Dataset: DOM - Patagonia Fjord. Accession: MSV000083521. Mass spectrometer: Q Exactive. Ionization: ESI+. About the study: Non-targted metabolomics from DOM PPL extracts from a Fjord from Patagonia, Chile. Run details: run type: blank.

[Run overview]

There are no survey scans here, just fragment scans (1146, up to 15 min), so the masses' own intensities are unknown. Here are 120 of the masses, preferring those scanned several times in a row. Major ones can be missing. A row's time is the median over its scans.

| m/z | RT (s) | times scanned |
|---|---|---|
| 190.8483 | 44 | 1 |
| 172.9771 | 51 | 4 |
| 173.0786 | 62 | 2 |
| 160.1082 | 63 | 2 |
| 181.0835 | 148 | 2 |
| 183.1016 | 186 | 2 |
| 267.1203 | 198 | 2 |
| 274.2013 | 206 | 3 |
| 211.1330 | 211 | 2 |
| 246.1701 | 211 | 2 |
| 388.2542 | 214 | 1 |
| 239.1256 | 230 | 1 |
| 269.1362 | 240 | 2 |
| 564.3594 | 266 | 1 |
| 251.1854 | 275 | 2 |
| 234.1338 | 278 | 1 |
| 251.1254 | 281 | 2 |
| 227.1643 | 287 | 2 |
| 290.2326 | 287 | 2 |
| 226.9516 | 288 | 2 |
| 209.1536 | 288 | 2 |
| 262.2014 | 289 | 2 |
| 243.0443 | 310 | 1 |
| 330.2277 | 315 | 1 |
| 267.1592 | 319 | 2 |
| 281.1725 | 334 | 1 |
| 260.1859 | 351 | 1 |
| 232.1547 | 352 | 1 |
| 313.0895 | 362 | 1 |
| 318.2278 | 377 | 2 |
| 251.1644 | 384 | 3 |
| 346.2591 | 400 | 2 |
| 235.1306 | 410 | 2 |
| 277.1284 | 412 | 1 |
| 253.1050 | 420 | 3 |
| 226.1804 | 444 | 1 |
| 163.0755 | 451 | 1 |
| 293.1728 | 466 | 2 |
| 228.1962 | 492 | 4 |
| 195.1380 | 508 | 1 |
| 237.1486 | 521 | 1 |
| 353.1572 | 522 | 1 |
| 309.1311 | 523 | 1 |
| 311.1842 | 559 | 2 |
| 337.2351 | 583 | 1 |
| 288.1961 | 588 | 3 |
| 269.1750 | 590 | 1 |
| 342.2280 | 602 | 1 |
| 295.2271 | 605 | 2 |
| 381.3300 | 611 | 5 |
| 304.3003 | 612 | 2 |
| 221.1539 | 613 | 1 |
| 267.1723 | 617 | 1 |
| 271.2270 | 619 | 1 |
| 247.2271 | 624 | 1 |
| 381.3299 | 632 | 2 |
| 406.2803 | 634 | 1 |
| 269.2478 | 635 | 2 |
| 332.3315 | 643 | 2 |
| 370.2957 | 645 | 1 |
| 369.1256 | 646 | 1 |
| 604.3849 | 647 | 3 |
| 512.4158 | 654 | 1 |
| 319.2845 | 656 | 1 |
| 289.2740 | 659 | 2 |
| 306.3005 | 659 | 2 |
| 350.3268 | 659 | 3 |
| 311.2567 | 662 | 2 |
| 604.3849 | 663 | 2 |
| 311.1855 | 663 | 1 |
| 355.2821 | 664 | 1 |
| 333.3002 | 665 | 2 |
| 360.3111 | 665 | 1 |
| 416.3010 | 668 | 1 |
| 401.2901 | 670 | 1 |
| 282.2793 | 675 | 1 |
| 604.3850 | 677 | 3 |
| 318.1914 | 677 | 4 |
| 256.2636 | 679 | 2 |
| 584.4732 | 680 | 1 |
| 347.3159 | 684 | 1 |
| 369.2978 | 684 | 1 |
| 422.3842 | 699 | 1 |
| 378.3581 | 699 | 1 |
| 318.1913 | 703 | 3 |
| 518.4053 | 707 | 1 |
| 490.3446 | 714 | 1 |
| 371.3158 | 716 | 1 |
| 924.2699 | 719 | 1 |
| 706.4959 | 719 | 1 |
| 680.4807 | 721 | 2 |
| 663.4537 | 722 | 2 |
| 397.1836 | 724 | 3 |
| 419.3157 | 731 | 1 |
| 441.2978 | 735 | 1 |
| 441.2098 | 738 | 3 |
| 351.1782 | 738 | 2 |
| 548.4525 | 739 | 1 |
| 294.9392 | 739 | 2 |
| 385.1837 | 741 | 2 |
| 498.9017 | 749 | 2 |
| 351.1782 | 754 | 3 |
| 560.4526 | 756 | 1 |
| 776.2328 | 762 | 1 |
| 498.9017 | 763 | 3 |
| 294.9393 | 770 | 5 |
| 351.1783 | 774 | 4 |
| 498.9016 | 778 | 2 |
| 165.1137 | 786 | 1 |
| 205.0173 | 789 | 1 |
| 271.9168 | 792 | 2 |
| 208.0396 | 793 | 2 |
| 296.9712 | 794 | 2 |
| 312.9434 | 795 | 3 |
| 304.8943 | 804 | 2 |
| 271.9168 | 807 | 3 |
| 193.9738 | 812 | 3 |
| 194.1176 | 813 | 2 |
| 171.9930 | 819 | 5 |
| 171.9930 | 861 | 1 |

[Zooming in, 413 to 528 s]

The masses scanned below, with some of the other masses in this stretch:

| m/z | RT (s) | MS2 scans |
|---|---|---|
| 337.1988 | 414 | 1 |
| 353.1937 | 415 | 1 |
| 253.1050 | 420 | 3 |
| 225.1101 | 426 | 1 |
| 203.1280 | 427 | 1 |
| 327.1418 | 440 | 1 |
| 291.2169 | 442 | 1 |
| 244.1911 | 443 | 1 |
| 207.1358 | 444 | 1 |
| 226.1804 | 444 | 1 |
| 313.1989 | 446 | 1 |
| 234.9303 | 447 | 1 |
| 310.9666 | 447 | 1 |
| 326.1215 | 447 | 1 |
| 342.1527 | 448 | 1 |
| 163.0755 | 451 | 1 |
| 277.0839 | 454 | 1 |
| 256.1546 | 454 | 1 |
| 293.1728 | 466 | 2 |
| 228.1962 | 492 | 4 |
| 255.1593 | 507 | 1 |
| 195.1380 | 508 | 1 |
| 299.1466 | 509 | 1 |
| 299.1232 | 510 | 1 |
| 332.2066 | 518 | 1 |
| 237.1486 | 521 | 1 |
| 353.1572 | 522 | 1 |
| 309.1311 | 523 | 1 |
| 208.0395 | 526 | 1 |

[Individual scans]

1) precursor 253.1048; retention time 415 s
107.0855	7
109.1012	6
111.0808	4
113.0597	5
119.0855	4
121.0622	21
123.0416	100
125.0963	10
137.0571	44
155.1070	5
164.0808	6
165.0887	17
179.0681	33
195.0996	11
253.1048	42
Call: Mass differences fit C5H8O4 to 121.0622. Ion C11H18NaO5+, likely [M+Na]+ of C11H18O5; structure open. Estimated probability 0.83.

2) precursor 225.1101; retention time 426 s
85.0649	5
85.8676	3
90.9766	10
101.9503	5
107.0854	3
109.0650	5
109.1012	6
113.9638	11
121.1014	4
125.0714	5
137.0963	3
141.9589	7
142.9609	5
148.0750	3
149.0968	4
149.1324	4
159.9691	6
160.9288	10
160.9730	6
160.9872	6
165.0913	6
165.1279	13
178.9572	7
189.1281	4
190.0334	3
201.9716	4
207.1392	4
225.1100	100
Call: Best ion formula, uncertain: C10H18NaO4+. A better scan would help confirm this.

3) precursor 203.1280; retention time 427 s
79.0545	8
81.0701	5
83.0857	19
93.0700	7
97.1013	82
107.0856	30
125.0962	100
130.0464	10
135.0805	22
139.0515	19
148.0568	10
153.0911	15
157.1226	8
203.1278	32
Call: Tentatively COC(=O)CCCCCCCC(=O)O (C10H18O4, [M+H]+). Estimated probability 0.51.
Candidates for C10H18O4 [M+H]+, with the chance of each: 0.51 COC(=O)CCCCCCCC(=O)O; 0.09 Sebacic acid, O=C(O)CCCCCCCCC(=O)O; 0.40 not listed

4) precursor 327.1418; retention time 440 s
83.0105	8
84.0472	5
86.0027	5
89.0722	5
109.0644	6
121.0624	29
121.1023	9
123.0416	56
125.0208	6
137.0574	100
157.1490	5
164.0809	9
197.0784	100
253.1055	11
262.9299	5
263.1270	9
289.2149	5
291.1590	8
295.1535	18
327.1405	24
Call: Ion C14H24NaO7+, likely [M+Na]+ of C14H24O7; structure open. Estimated probability 0.84.

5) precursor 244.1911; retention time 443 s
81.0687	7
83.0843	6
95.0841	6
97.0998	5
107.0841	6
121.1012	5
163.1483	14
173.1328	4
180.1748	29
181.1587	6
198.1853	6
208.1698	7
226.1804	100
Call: Ion C13H26NO3+, likely [M+H]+ of C13H25NO3; structure open. Estimated probability 0.99. Class: Fatty Acyls.
Candidates for C13H25NO3 [M+H]+, with the chance of each: 0.21 13-amino-13-oxotridecanoic acid, NC(=O)CCCCCCCCCCCC(=O)O (in silico); 0.79 not listed

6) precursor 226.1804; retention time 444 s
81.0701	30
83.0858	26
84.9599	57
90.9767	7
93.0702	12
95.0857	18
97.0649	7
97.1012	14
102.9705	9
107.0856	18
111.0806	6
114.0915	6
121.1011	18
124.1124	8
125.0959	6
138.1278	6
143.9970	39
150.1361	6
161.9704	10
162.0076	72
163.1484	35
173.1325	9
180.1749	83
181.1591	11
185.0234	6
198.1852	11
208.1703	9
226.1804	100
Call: Comes out with scan 5, and together they fit one molecule, C13H25NO3, as [M+H]+ there and [M+H-H2O]+ here. So this ion is probably C13H24NO2+.

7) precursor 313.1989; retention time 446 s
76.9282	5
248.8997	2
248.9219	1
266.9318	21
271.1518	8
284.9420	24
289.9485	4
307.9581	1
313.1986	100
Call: Mass differences fit C3H6 to 271.1518. Best ion formula, uncertain: C15H30NaO5+. This ion alone may not settle the call.

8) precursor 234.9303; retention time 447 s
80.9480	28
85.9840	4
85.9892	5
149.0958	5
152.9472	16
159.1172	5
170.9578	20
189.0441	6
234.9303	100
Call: Likely inorganic or metal-containing ion. Estimated probability 0.65.

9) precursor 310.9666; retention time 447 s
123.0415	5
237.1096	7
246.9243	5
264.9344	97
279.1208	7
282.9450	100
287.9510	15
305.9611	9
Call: Likely inorganic or metal-containing ion. Estimated probability 0.80.

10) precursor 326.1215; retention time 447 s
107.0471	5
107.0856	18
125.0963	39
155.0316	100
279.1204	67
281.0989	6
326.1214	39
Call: Ion C13H21NNaO7+, likely [M+Na]+ of C13H21NO7; structure open. Estimated probability 0.85.

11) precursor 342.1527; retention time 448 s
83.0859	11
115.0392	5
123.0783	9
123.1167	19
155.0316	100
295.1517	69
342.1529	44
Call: Candidate ion formulas, none certain: C14H25NNaO7+ 0.56. Top candidate: [M+Na]+ of C14H25NO7.

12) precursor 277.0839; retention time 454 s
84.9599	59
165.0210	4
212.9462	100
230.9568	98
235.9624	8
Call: The ion is C13H18KO4+. This ion alone may not settle the call. Some main peaks are unassigned, so the spectrum may be mixed.

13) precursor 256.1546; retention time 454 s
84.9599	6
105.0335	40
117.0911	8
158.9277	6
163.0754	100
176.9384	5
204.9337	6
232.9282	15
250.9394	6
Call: Ion C13H22NO4+, likely [M+NH4]+ of C13H18O4; structure open. Estimated probability 0.99.
Candidates for C13H18O4 [M+NH4]+, with the chance of each: 0.04 1-(2-hydroxypropoxy)propan-2-yl benzoate, CC(O)COCC(C)OC(=O)c1ccccc1; 0.04 2-(2-hydroxypropoxy)propyl benzoate, CC(O)COC(C)COC(=O)c1ccccc1; 0.04 1-(1-hydroxypropan-2-yloxy)propan-2-yl benzoate, CC(CO)OCC(C)OC(=O)c1ccccc1; 0.88 not listed

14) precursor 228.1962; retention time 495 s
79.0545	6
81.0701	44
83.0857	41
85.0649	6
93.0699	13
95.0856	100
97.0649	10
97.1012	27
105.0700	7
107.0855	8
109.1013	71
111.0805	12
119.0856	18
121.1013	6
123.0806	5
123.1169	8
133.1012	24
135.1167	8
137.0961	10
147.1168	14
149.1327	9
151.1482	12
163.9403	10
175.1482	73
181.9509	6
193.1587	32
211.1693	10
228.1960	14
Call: The ion is C13H26NO2+. Estimated probability 1.00. Class: Fatty Acyls.

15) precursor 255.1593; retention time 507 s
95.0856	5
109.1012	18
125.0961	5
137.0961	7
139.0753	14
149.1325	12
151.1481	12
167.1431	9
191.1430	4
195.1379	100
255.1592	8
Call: The ion is C14H23O4+. Estimated probability 0.99.

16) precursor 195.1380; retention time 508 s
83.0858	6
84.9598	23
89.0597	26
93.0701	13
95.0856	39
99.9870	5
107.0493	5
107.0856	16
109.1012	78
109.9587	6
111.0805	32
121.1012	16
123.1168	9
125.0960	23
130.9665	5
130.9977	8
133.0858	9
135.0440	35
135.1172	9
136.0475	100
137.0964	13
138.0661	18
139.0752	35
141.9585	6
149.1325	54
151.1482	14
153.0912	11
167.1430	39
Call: Mass differences fit CO to 167.1430, CO2 to 151.1482, CH2O2 to 149.1325, C4H8 to 139.0752. The ion is C12H19O2+. Estimated probability 1.00.

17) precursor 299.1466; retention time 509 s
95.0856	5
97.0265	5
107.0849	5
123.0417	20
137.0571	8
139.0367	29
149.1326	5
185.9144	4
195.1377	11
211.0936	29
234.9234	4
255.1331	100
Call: Best ion formula, uncertain: C13H24NaO6+. This ion alone may not settle the call.

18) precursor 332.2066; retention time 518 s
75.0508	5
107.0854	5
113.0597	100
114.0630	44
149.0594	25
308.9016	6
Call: Best ion formula, uncertain: C16H30NO6+. Estimated probability 0.70.
Candidates for C16H26O6 [M+NH4]+, with the chance of each: 0.38 C=C(C)C(=O)OCCOCCCCOCCOC(=O)C(=C)C; 0.62 not listed

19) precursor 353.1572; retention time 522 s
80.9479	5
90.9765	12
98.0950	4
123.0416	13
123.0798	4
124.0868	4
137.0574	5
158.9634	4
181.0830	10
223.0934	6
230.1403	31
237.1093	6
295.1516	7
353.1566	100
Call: Best ion formula, uncertain: C16H26NaO7+. This ion alone may not settle the call.

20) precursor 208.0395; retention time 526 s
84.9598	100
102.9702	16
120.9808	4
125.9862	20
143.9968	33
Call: Reads as calcium adduct ion (CaC7H10N3O2+). Estimated probability 0.80.

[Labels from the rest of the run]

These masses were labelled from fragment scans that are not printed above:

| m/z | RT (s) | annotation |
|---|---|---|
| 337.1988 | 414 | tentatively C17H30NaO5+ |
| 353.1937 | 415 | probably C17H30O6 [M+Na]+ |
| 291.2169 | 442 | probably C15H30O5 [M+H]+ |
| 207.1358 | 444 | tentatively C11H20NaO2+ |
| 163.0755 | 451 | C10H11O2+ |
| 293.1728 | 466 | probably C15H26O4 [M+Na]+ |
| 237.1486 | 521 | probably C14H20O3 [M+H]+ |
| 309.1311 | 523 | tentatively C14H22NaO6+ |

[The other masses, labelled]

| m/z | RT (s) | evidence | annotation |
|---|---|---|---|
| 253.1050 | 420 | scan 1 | probably C11H18O5 [M+Na]+ |
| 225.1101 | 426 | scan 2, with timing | probably [M+Na]+ of the molecule that gives 203.1280 (tentatively COC(=O)CCCCCCCC(=O)O) |
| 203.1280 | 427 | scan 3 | tentatively COC(=O)CCCCCCCC(=O)O, C10H18O4 [M+H]+ |
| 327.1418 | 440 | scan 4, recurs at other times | probably C14H24O7 [M+Na]+ (perhaps background, or a peak's tail) |
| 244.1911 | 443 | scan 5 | probably C13H25NO3 [M+H]+ |
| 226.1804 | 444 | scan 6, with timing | probably [M+H-H2O]+ of the molecule that gives 244.1911 (C13H25NO3) |
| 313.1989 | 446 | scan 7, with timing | probably [M+Na]+ of the molecule that gives 291.2169 (C15H30O5) |
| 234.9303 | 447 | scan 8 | probably an inorganic or metal-containing ion |
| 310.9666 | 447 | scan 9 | probably an inorganic or metal-containing ion |
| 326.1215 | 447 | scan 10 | probably C13H21NO7 [M+Na]+ |
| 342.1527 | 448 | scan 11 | unknown |
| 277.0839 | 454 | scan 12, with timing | probably [M+K]+ of the molecule that gives 256.1546 (C13H18O4) |
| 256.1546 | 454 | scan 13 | probably C13H18O4 [M+NH4]+ |
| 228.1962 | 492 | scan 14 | C13H26NO2+ |
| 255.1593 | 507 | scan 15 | C14H23O4+ |
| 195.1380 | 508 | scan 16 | C12H19O2+ |
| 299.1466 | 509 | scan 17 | tentatively C13H24NaO6+ |
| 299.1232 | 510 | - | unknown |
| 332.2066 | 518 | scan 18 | tentatively C16H30NO6+ |
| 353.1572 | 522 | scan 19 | tentatively C16H26NaO7+ |
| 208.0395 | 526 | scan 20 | probably a calcium adduct ion |

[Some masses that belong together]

- At 427 s, 2 masses probably come from one molecule, tentatively COC(=O)CCCCCCCC(=O)O (C10H18O4): 203.1280 [M+H]+ and 225.1101 [M+Na]+.
- At 442 s, 2 masses probably come from one molecule, C15H30O5: 291.2169 [M+H]+ and 313.1989 [M+Na]+.
- At 443 s, 2 masses probably come from one molecule, C13H25NO3: 244.1911 [M+H]+ and 226.1804 [M+H-H2O]+.
- At 454 s, 2 masses probably come from one molecule, C13H18O4: 256.1546 [M+NH4]+ and 277.0839 [M+K]+.